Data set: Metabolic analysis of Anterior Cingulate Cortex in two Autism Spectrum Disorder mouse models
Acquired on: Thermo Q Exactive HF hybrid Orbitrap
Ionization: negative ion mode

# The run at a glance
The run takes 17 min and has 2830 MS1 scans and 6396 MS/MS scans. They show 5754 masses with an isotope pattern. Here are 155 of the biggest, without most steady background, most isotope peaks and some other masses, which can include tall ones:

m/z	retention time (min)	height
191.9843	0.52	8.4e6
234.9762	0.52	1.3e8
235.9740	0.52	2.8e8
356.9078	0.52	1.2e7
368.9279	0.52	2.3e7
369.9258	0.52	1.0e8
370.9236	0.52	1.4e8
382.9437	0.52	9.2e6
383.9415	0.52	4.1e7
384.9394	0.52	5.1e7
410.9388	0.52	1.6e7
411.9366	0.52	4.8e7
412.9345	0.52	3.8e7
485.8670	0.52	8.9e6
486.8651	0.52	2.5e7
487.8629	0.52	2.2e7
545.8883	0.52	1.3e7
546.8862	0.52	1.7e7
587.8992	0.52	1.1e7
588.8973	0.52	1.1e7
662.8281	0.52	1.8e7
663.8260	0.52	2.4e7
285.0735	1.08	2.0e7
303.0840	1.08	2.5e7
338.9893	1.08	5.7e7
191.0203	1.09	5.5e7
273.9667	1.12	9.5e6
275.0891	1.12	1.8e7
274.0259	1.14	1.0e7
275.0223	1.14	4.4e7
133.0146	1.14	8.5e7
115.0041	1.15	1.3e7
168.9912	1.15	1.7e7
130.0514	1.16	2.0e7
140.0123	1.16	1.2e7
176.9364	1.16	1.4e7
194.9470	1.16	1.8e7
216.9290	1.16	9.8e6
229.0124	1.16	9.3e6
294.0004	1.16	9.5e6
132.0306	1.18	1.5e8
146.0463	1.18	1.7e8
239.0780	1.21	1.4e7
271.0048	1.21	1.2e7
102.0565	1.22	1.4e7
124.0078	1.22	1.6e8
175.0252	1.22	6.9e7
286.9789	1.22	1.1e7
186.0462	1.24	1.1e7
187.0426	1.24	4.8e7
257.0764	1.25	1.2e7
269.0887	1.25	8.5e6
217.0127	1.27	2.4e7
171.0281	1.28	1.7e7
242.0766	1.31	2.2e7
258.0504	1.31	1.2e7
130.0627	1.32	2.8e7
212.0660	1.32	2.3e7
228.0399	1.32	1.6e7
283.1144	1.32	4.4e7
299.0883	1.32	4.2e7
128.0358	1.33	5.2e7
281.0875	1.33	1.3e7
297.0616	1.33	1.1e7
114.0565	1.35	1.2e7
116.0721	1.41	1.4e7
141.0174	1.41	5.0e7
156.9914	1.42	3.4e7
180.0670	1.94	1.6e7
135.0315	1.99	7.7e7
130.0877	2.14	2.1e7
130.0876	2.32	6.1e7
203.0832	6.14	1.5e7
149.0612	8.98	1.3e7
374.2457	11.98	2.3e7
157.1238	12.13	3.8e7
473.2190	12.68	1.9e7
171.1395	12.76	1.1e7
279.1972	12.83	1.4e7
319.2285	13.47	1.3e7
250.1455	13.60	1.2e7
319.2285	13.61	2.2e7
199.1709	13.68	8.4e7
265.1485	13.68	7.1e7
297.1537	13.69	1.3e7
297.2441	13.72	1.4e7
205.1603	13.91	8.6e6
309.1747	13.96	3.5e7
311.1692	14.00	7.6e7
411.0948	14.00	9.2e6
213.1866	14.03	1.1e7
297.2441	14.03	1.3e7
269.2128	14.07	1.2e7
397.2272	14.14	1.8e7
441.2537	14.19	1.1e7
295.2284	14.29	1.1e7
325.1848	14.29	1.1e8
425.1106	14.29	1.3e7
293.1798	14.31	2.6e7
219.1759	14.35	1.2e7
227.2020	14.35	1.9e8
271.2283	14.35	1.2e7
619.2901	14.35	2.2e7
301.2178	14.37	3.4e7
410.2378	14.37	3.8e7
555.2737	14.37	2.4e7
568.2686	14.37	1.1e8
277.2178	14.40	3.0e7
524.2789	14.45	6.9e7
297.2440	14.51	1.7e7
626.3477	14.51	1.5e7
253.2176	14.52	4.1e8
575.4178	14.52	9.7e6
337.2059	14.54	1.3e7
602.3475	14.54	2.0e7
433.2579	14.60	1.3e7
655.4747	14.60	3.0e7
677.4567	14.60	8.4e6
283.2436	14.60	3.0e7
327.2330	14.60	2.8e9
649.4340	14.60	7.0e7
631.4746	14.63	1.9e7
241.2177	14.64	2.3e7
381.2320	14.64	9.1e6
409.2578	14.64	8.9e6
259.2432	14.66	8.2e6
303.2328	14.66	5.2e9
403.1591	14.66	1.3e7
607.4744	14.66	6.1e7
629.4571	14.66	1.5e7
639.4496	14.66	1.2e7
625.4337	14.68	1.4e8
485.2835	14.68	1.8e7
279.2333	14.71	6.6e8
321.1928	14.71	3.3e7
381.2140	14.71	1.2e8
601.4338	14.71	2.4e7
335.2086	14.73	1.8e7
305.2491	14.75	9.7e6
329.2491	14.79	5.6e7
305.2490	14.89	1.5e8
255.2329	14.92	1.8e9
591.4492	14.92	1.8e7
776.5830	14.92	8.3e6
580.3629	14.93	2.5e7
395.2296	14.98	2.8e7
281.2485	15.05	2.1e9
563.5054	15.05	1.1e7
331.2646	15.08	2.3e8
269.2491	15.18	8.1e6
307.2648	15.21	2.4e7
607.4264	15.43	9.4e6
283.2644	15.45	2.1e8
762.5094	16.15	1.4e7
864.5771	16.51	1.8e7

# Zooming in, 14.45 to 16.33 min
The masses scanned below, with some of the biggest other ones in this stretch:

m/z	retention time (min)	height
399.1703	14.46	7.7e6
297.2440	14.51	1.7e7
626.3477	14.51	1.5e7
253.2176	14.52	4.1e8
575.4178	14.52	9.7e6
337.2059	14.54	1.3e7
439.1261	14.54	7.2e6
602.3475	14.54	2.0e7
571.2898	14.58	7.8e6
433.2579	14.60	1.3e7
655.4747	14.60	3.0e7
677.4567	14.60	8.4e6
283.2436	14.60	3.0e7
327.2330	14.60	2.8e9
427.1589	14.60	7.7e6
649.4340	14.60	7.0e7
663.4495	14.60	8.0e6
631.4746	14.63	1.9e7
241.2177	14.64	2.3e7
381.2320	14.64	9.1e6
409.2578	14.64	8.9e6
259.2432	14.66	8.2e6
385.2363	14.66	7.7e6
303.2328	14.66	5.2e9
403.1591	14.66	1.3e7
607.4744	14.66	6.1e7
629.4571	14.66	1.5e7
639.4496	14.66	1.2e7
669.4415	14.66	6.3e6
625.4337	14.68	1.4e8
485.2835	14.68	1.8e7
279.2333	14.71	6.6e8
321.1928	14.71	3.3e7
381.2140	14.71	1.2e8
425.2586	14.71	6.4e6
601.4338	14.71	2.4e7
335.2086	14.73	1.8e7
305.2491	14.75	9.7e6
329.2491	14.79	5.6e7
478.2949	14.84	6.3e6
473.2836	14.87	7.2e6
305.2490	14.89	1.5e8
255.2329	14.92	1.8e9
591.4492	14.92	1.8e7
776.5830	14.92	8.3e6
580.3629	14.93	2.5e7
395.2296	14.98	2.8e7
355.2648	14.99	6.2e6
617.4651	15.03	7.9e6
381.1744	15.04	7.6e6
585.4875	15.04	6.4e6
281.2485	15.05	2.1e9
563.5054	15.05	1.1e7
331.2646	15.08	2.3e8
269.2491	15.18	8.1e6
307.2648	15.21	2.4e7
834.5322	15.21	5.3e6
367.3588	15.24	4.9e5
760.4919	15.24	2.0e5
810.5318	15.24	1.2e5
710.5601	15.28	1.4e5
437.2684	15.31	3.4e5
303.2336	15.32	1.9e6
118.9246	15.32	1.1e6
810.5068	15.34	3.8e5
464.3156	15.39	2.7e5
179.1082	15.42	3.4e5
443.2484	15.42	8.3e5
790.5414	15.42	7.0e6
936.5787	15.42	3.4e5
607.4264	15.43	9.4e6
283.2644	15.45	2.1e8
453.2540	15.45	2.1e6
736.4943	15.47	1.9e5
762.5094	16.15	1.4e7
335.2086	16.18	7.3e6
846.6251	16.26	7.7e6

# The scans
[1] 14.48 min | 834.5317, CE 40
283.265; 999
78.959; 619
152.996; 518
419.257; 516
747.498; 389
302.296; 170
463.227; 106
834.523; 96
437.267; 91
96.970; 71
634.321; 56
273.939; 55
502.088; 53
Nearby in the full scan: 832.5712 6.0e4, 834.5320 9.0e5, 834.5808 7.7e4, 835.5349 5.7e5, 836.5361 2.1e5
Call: Likely formula C46H78NO10P ([M-H]-, ion C46H77NO10P-). Confidence 0.99. Class: Glycerophospholipids.
Peaks:
- m/z 78.959 O3P-
- m/z 96.970 H2O4P-
- m/z 152.996 C3H6O5P-
- m/z 283.265 C18H35O2-
- m/z 419.257 C21H40O6P-
- m/z 437.267 C21H42O7P-
- m/z 463.227 C25H36O6P-
- m/z 747.498 C43H72O8P- (C3H5NO2 lost)
- m/z 834.523 precursor

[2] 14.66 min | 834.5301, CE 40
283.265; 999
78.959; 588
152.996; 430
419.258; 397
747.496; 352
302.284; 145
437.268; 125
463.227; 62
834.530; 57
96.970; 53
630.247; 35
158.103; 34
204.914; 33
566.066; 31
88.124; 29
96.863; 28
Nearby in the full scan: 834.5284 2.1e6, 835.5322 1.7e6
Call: Likely formula C46H78NO10P ([M-H]-, ion C46H77NO10P-). Confidence 0.99.
Peaks:
- m/z 78.959 O3P-
- m/z 96.970 H2O4P-
- m/z 152.996 C3H6O5P-
- m/z 283.265 C18H35O2-
- m/z 419.258 C21H40O6P-
- m/z 437.268 C21H42O7P-
- m/z 463.227 C25H36O6P-
- m/z 834.530 precursor

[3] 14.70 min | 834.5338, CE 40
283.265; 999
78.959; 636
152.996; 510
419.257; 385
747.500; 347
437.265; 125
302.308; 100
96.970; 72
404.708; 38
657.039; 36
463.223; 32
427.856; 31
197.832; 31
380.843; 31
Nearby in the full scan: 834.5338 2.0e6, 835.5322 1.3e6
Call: Likely formula C46H78NO10P ([M-H]-, ion C46H77NO10P-). Confidence 0.95. Class: Glycerophospholipids.
Peaks:
- m/z 78.959 O3P-
- m/z 96.970 H2O4P-
- m/z 152.996 C3H6O5P-
- m/z 283.265 C18H35O2-
- m/z 302.308 C18H40NO2-
- m/z 419.257 C21H40O6P-
- m/z 747.500 C43H72O8P- (C3H5NO2 lost)

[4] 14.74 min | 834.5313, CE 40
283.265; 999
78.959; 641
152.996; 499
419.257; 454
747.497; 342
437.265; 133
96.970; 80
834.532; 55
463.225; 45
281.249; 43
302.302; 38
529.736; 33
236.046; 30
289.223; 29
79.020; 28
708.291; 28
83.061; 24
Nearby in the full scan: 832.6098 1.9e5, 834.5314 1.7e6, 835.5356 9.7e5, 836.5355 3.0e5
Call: Likely formula C46H78NO10P ([M-H]-, ion C46H77NO10P-). Confidence 0.99.
Peaks:
- m/z 78.959 O3P-
- m/z 96.970 H2O4P-
- m/z 152.996 C3H6O5P-
- m/z 281.249 C18H33O2-
- m/z 283.265 C18H35O2-
- m/z 419.257 C21H40O6P-
- m/z 463.225 C25H36O6P-
- m/z 747.497 C43H72O8P- (C3H5NO2 lost)
- m/z 834.532 precursor

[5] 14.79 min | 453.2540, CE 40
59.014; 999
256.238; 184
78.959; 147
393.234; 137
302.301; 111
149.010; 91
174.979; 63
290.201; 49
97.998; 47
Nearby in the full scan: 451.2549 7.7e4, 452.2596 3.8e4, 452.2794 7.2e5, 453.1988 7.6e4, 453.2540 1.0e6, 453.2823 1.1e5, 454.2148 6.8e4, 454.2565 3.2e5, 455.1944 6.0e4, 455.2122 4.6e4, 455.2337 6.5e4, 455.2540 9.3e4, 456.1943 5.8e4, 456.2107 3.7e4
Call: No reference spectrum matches. No formula scored well. Precursor loses C2H4O2 to 393.234.

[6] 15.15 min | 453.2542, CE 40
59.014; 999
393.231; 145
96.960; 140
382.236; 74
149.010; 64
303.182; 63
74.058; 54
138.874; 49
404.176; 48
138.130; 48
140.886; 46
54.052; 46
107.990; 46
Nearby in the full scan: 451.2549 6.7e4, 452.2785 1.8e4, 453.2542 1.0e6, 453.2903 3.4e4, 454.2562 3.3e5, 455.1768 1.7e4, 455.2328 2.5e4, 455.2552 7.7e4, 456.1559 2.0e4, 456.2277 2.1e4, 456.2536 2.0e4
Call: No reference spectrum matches. Ranked ion formulas (unconfirmed): C21H41O8S-, score 0.20.

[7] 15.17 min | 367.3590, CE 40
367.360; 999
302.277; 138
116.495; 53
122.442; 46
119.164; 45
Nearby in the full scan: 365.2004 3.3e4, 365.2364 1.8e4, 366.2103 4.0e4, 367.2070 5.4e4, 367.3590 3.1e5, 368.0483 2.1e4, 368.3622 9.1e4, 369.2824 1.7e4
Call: Tentative composition C24H47O2-. A better scan would help confirm this.

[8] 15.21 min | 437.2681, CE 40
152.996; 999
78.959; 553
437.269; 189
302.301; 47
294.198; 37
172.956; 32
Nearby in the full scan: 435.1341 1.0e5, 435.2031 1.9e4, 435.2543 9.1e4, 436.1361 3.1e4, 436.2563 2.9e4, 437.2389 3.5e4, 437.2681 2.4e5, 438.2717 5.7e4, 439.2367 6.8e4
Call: This mass peaks at the same time as that of scan 2, which has this ion among its fragments, so it may be a piece formed before the scan. Without that clue: A weak lead: LPA 18:0, C21H43O7P, [M-H]-. Confidence 0.66.
Peaks:
- m/z 78.959 O3P-
- m/z 152.996 C3H6O5P-
- m/z 437.269 precursor

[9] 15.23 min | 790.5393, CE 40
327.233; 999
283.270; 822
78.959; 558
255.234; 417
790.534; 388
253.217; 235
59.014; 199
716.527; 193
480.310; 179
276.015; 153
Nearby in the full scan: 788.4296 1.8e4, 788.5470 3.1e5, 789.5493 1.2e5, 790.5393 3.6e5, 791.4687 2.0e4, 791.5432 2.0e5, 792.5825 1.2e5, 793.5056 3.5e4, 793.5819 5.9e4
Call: [M-H]- of PE 40:6, C45H78NO8P. Confidence 0.91.
Peaks:
- m/z 59.014 C2H3O2-
- m/z 78.959 O3P-
- m/z 253.217 C16H29O2-
- m/z 255.234 C16H31O2-
- m/z 327.233 C22H31O2-
- m/z 480.310 C23H47NO7P-
- m/z 790.534 precursor

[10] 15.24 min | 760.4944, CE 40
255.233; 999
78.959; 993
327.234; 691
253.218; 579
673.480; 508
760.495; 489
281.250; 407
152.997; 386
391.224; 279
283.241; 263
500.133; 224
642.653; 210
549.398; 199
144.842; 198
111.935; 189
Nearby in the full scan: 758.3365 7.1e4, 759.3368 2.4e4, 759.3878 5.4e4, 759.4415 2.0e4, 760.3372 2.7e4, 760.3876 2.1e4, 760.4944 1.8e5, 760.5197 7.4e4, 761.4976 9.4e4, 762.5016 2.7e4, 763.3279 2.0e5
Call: Likely formula C43H72NO8P ([M-H]-, ion C43H71NO8P-). A better scan would help confirm this. Confidence 0.79.
Peaks:
- m/z 78.959 O3P-
- m/z 152.997 C3H6O5P-
- m/z 253.218 C16H29O2-
- m/z 255.233 C16H31O2-
- m/z 281.250 C18H33O2-
- m/z 327.234 C22H31O2-
- m/z 549.398 C36H53O4-
- m/z 760.495 precursor

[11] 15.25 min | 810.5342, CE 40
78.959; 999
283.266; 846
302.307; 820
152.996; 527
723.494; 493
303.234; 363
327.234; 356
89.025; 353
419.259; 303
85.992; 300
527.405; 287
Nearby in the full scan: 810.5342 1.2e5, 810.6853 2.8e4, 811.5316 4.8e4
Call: Likely formula C44H78NO10P ([M-H]-, ion C44H77NO10P-). Confidence 0.93. Class: Glycerophospholipids.
Peaks:
- m/z 78.959 O3P-
- m/z 89.025 C3H5O3-
- m/z 152.996 C3H6O5P-
- m/z 283.266 C18H35O2-
- m/z 302.307 C18H40NO2-
- m/z 303.234 C20H31O2-
- m/z 327.234 C22H31O2-
- m/z 419.259 C28H35O3-

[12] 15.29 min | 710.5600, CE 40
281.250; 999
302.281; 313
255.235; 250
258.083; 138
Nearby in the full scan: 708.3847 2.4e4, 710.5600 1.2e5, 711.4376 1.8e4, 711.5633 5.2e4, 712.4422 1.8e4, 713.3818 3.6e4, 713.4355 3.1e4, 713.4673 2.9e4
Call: Tentative composition C41H76NO8-. Confidence 0.90.
Peaks:
- m/z 281.250 C18H33O2-

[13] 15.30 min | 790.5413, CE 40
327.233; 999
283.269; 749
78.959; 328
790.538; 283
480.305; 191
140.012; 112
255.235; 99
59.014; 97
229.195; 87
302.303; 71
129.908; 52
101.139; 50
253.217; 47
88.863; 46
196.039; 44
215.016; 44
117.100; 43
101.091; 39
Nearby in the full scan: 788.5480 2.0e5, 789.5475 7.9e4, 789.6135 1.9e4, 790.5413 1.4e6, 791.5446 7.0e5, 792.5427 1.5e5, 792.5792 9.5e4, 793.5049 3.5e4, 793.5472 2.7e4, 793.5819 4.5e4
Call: Likely formula C45H78NO8P ([M-H]-, ion C45H77NO8P-). Confidence 0.97. Class: Glycerophospholipids.
Peaks:
- m/z 59.014 C2H3O2-
- m/z 78.959 O3P-
- m/z 140.012 C2H7NO4P-
- m/z 196.039 C5H11NO5P-
- m/z 327.233 C22H31O2-
- m/z 790.538 precursor

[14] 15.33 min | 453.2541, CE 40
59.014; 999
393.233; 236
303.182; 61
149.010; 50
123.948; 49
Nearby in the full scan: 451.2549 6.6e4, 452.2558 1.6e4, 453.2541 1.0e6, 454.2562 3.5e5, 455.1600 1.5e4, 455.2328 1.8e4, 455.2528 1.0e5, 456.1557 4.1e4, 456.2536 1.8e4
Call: The ion is best explained as C21H41O8S-.
Peaks:
- m/z 59.014 C2H3O2-
- m/z 149.010 C4H5O6-
- m/z 303.182 C15H27O6-
- m/z 393.233 C19H37O6S- (C2H4O2 lost)

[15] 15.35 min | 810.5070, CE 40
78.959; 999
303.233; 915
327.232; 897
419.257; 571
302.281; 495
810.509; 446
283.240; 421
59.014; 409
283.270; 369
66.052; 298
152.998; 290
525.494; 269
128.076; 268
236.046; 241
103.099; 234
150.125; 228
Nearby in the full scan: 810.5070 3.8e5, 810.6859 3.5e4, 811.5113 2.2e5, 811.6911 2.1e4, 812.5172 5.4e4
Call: Likely the lipid PE 42:10 (C47H74NO8P, [M-H]-). A better scan would help confirm this. Confidence 0.74.
Peaks:
- m/z 59.014 C2H3O2-
- m/z 78.959 O3P-
- m/z 303.233 C20H31O2-
- m/z 327.232 C15H36O5P-
- m/z 419.257 C21H40O6P-
- m/z 525.494 C36H63NO-•
- m/z 810.509 precursor

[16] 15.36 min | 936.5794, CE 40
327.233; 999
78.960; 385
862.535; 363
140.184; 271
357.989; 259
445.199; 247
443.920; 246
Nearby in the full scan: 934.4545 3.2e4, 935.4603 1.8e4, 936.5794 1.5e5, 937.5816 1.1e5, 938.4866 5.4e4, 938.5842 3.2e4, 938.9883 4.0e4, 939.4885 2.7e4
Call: A weak lead: PC 44:12, C52H80NO8P, [M+CH3COO]-. Confidence 0.59.
Peaks:
- m/z 78.960 O3P-
- m/z 327.233 C22H31O2-

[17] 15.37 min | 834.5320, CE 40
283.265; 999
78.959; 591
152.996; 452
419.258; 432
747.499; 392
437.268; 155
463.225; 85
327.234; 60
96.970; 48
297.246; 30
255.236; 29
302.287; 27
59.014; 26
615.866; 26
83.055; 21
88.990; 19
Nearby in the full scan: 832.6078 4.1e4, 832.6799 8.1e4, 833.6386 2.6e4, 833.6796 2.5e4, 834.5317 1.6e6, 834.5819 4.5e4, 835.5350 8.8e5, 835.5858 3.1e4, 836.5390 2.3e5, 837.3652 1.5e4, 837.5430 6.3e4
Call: PS 18:0_22:6, C46H78NO10P, [M-H]-; phosphatidylserine by its class-specific fragments.
Peaks:
- m/z 78.959 O3P-
- m/z 96.970 H2O4P-
- m/z 152.996 C3H6O5P-
- m/z 283.265 C18H35O2-
- m/z 327.234 C22H31O2-
- m/z 419.258 C21H40O6P-
- m/z 437.268 C21H42O7P-
- m/z 747.499 C43H72O8P- (C3H5NO2 lost)

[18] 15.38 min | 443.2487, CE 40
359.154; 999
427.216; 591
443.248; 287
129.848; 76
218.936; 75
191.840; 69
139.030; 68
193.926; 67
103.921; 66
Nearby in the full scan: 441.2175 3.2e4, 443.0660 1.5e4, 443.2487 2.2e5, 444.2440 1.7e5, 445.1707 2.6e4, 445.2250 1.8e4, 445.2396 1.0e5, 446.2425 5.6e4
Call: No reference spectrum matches. Ranked ion formulas (unconfirmed): C23H39O6S-, score 0.32.

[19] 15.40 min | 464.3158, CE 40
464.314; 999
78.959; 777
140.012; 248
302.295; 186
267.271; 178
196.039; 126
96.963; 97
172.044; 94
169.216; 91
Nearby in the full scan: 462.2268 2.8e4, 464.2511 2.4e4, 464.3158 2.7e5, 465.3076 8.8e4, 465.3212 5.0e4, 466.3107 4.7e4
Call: Likely formula C23H48NO6P ([M-H]-, ion C23H47NO6P-). Confidence 0.94.
Peaks:
- m/z 78.959 O3P-
- m/z 140.012 C2H7NO4P-
- m/z 196.039 C5H11NO5P-
- m/z 464.314 precursor

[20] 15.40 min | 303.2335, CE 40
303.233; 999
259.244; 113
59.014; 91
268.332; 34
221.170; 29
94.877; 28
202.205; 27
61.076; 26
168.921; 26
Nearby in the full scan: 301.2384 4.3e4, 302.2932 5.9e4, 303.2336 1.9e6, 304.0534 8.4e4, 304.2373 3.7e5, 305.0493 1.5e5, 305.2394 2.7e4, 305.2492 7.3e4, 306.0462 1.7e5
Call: The ion is C20H31O2-. Possibly formed in the source. Confidence 0.90.
Peaks:
- m/z 59.014 C2H3O2-
- m/z 259.244 C19H31- (CO2 lost)
- m/z 303.233 precursor

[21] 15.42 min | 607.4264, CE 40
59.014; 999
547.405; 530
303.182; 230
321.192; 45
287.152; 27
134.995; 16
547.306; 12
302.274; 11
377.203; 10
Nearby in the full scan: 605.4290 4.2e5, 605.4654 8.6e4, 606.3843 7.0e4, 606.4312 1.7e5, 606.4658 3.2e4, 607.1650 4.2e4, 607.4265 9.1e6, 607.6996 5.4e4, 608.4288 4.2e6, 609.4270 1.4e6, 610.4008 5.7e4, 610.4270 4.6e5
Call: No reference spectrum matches. No formula scored well. Precursor loses C2H4O2 to 547.405.

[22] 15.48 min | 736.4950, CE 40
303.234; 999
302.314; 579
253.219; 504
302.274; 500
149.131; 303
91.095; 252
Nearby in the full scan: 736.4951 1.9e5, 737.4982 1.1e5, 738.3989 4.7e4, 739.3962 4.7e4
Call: Likely formula C41H72NO8P ([M-H]-, ion C41H71NO8P-).

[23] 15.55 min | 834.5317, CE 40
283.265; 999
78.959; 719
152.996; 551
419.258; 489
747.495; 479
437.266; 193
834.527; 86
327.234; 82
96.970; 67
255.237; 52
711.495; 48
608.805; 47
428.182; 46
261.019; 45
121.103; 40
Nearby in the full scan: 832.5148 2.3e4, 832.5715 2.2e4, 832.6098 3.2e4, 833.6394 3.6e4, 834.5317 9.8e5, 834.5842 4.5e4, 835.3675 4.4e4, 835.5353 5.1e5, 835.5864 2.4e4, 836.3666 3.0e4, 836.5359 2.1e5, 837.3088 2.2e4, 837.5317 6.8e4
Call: PS 18:0_22:6, C46H78NO10P, [M-H]-; phosphatidylserine by its class-specific fragments. Chain lengths come from the fragments; sn-positions and double-bond positions are open.
Peaks:
- m/z 78.959 O3P-
- m/z 96.970 H2O4P-
- m/z 121.103 C9H13-
- m/z 152.996 C3H6O5P-
- m/z 283.265 C18H35O2-
- m/z 327.234 C22H31O2-
- m/z 419.258 C21H40O6P-
- m/z 834.527 precursor

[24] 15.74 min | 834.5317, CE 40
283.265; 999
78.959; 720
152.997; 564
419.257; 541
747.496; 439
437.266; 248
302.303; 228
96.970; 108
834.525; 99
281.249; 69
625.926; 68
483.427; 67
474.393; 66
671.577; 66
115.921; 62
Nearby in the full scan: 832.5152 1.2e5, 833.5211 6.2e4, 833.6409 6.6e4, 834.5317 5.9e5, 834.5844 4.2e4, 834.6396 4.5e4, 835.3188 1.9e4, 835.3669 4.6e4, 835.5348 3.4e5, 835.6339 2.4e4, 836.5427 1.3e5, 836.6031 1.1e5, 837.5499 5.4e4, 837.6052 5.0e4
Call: Likely formula C46H78NO10P ([M-H]-, ion C46H77NO10P-). Confidence 0.98.
Peaks:
- m/z 78.959 O3P-
- m/z 96.970 H2O4P-
- m/z 152.997 C3H6O5P-
- m/z 281.249 C18H33O2-
- m/z 283.265 C18H35O2-
- m/z 419.257 C21H40O6P-
- m/z 834.525 precursor

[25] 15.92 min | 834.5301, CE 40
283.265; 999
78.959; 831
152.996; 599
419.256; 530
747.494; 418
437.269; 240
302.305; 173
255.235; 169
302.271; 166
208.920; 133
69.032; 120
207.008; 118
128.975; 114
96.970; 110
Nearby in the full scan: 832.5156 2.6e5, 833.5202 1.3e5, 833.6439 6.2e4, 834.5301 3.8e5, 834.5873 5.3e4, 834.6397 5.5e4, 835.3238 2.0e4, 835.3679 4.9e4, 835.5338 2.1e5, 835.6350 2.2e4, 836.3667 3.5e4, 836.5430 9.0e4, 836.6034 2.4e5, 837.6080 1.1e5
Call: Likely formula C46H78NO10P ([M-H]-, ion C46H77NO10P-). Confidence 0.97.
Peaks:
- m/z 78.959 O3P-
- m/z 96.970 H2O4P-
- m/z 128.975 C4H2O3P-
- m/z 152.996 C3H6O5P-
- m/z 255.235 C16H31O2-
- m/z 283.265 C18H35O2-
- m/z 302.271 C17H36NO3-
- m/z 437.269 C21H42O7P-

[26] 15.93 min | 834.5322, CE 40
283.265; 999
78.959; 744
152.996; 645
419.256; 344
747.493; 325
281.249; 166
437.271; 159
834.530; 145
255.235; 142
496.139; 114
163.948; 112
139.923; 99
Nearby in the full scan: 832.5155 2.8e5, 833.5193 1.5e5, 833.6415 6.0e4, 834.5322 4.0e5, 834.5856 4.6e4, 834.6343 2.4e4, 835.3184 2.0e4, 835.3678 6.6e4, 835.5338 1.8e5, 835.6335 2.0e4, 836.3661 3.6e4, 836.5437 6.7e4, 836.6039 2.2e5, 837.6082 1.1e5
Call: Likely formula C46H78NO10P ([M-H]-, ion C46H77NO10P-). Confidence 0.97.
Peaks:
- m/z 78.959 O3P-
- m/z 152.996 C3H6O5P-
- m/z 281.249 C18H33O2-
- m/z 283.265 C18H35O2-
- m/z 437.271 C28H37O4-
- m/z 496.139 C22H27NO10P-
- m/z 834.530 precursor

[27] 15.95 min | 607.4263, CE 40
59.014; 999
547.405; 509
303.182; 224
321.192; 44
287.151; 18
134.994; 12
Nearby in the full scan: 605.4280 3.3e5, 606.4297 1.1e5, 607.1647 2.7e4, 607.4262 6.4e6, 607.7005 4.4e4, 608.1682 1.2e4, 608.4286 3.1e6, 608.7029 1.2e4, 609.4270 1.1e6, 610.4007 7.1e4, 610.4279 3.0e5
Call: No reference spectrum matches. Ranked ion formulas (unconfirmed): C32H65O6P2-, score 0.30; C32H63O8S-, score 0.12. Precursor loses C2H4O2 to 547.405.

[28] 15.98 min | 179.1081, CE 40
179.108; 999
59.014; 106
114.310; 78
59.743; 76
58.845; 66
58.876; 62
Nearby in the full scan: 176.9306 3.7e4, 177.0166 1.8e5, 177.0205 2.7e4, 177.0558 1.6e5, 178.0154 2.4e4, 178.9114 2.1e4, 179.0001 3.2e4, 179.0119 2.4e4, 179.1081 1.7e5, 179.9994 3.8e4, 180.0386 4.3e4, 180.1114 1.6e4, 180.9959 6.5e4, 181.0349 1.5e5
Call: Tentative composition C11H15O2-. A better scan would help confirm this.

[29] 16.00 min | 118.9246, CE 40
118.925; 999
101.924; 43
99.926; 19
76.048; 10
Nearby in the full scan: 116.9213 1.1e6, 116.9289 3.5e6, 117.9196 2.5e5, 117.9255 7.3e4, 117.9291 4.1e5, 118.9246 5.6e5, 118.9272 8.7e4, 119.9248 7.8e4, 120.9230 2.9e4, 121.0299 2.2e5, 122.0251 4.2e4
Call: Reads as inorganic or metal-containing ion. Confidence 0.80.

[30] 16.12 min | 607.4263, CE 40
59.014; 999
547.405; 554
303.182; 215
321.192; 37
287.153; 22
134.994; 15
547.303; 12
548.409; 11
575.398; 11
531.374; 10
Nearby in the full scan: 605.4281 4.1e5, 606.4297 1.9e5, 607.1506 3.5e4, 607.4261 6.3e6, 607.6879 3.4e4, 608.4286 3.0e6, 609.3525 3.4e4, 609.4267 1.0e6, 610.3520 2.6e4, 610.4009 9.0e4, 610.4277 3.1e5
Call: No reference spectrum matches. No formula scored well. Precursor loses C2H4O2 to 547.405.

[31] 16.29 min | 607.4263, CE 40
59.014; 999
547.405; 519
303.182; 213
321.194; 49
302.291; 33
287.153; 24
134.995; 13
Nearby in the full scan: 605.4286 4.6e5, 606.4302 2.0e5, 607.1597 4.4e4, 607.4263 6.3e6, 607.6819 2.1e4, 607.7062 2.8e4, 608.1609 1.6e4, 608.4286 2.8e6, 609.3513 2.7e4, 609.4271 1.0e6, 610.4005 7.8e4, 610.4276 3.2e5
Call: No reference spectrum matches. No formula scored well. Precursor loses C2H4O2 to 547.405.

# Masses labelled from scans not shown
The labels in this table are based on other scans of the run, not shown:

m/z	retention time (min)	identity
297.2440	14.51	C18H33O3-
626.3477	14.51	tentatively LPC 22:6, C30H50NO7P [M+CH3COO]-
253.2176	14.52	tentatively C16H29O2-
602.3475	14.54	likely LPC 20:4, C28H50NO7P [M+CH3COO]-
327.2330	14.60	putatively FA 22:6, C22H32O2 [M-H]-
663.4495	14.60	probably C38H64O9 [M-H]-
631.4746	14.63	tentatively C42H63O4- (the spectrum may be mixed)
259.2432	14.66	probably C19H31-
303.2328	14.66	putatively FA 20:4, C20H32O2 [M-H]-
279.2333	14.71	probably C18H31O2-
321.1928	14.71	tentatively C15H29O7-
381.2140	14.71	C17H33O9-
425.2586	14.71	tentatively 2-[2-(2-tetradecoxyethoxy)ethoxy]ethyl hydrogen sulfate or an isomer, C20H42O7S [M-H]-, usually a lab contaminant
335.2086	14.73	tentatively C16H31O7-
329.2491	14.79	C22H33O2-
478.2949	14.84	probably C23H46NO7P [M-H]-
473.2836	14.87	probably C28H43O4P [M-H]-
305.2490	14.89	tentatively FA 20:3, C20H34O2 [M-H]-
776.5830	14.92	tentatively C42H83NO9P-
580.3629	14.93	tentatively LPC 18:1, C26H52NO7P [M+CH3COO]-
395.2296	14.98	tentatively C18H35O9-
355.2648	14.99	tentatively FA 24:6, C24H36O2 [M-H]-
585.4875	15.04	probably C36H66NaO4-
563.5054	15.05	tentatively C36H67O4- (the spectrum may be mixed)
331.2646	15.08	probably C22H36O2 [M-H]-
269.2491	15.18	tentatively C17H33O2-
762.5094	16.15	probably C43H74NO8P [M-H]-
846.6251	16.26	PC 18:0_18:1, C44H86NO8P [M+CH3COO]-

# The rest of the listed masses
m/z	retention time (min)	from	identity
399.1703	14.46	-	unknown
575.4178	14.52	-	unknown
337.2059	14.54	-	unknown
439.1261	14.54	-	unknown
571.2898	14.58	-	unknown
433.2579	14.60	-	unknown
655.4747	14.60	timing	probably [2M-H]- of the molecule that gives 327.2330 (putatively FA 22:6)
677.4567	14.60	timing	probably [2M+Na-2H]- of the molecule that gives 327.2330 (putatively FA 22:6)
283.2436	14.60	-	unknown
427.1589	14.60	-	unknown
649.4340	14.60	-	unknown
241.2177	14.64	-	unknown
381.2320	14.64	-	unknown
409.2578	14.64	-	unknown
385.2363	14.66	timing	probably [M-H+CH3COONa]- of the molecule that gives 303.2328 (putatively FA 20:4)
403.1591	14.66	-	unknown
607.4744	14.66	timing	probably [2M-H]- of the molecule that gives 303.2328 (putatively FA 20:4)
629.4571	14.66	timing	probably [2M+Na-2H]- of the molecule that gives 303.2328 (putatively FA 20:4)
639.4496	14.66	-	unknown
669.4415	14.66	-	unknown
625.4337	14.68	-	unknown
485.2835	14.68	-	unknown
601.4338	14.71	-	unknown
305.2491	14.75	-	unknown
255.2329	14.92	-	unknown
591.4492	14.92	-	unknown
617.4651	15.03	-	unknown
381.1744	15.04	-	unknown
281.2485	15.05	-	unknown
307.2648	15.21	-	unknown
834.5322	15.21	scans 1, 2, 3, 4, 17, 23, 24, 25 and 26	PS 18:0_22:6, C46H78NO10P [M-H]-
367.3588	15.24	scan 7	tentatively C24H47O2-
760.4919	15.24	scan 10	probably C43H72NO8P [M-H]-
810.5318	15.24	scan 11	probably C44H78NO10P [M-H]-
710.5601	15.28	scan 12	tentatively C41H76NO8-
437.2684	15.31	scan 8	tentatively LPA 18:0, C21H43O7P [M-H]-
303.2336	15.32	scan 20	C20H31O2-
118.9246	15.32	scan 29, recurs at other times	probably an inorganic or metal-containing ion (perhaps background, or a peak's tail)
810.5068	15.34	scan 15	likely PE 42:10, C47H74NO8P [M-H]-
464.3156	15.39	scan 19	probably C23H48NO6P [M-H]-
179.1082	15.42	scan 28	tentatively C11H15O2-
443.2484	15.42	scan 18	unknown
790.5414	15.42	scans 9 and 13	PE 40:6, C45H78NO8P [M-H]-
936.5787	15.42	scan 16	tentatively PC 44:12, C52H80NO8P [M+CH3COO]-
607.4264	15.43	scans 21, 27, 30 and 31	unknown
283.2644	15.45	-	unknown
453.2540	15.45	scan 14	C21H41O8S-
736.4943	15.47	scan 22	probably C41H72NO8P [M-H]-
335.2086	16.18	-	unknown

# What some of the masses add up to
- At 14.60 min, 3 masses probably come from one molecule, putatively FA 22:6 (C22H32O2): 327.2330 [M-H]-, 655.4747 [2M-H]- and 677.4567 [2M+Na-2H]-.
- At 14.66 min, 4 masses probably come from one molecule, putatively FA 20:4 (C20H32O2): 303.2328 [M-H]-, 385.2363 [M-H+CH3COONa]-, 607.4744 [2M-H]- and 629.4571 [2M+Na-2H]-.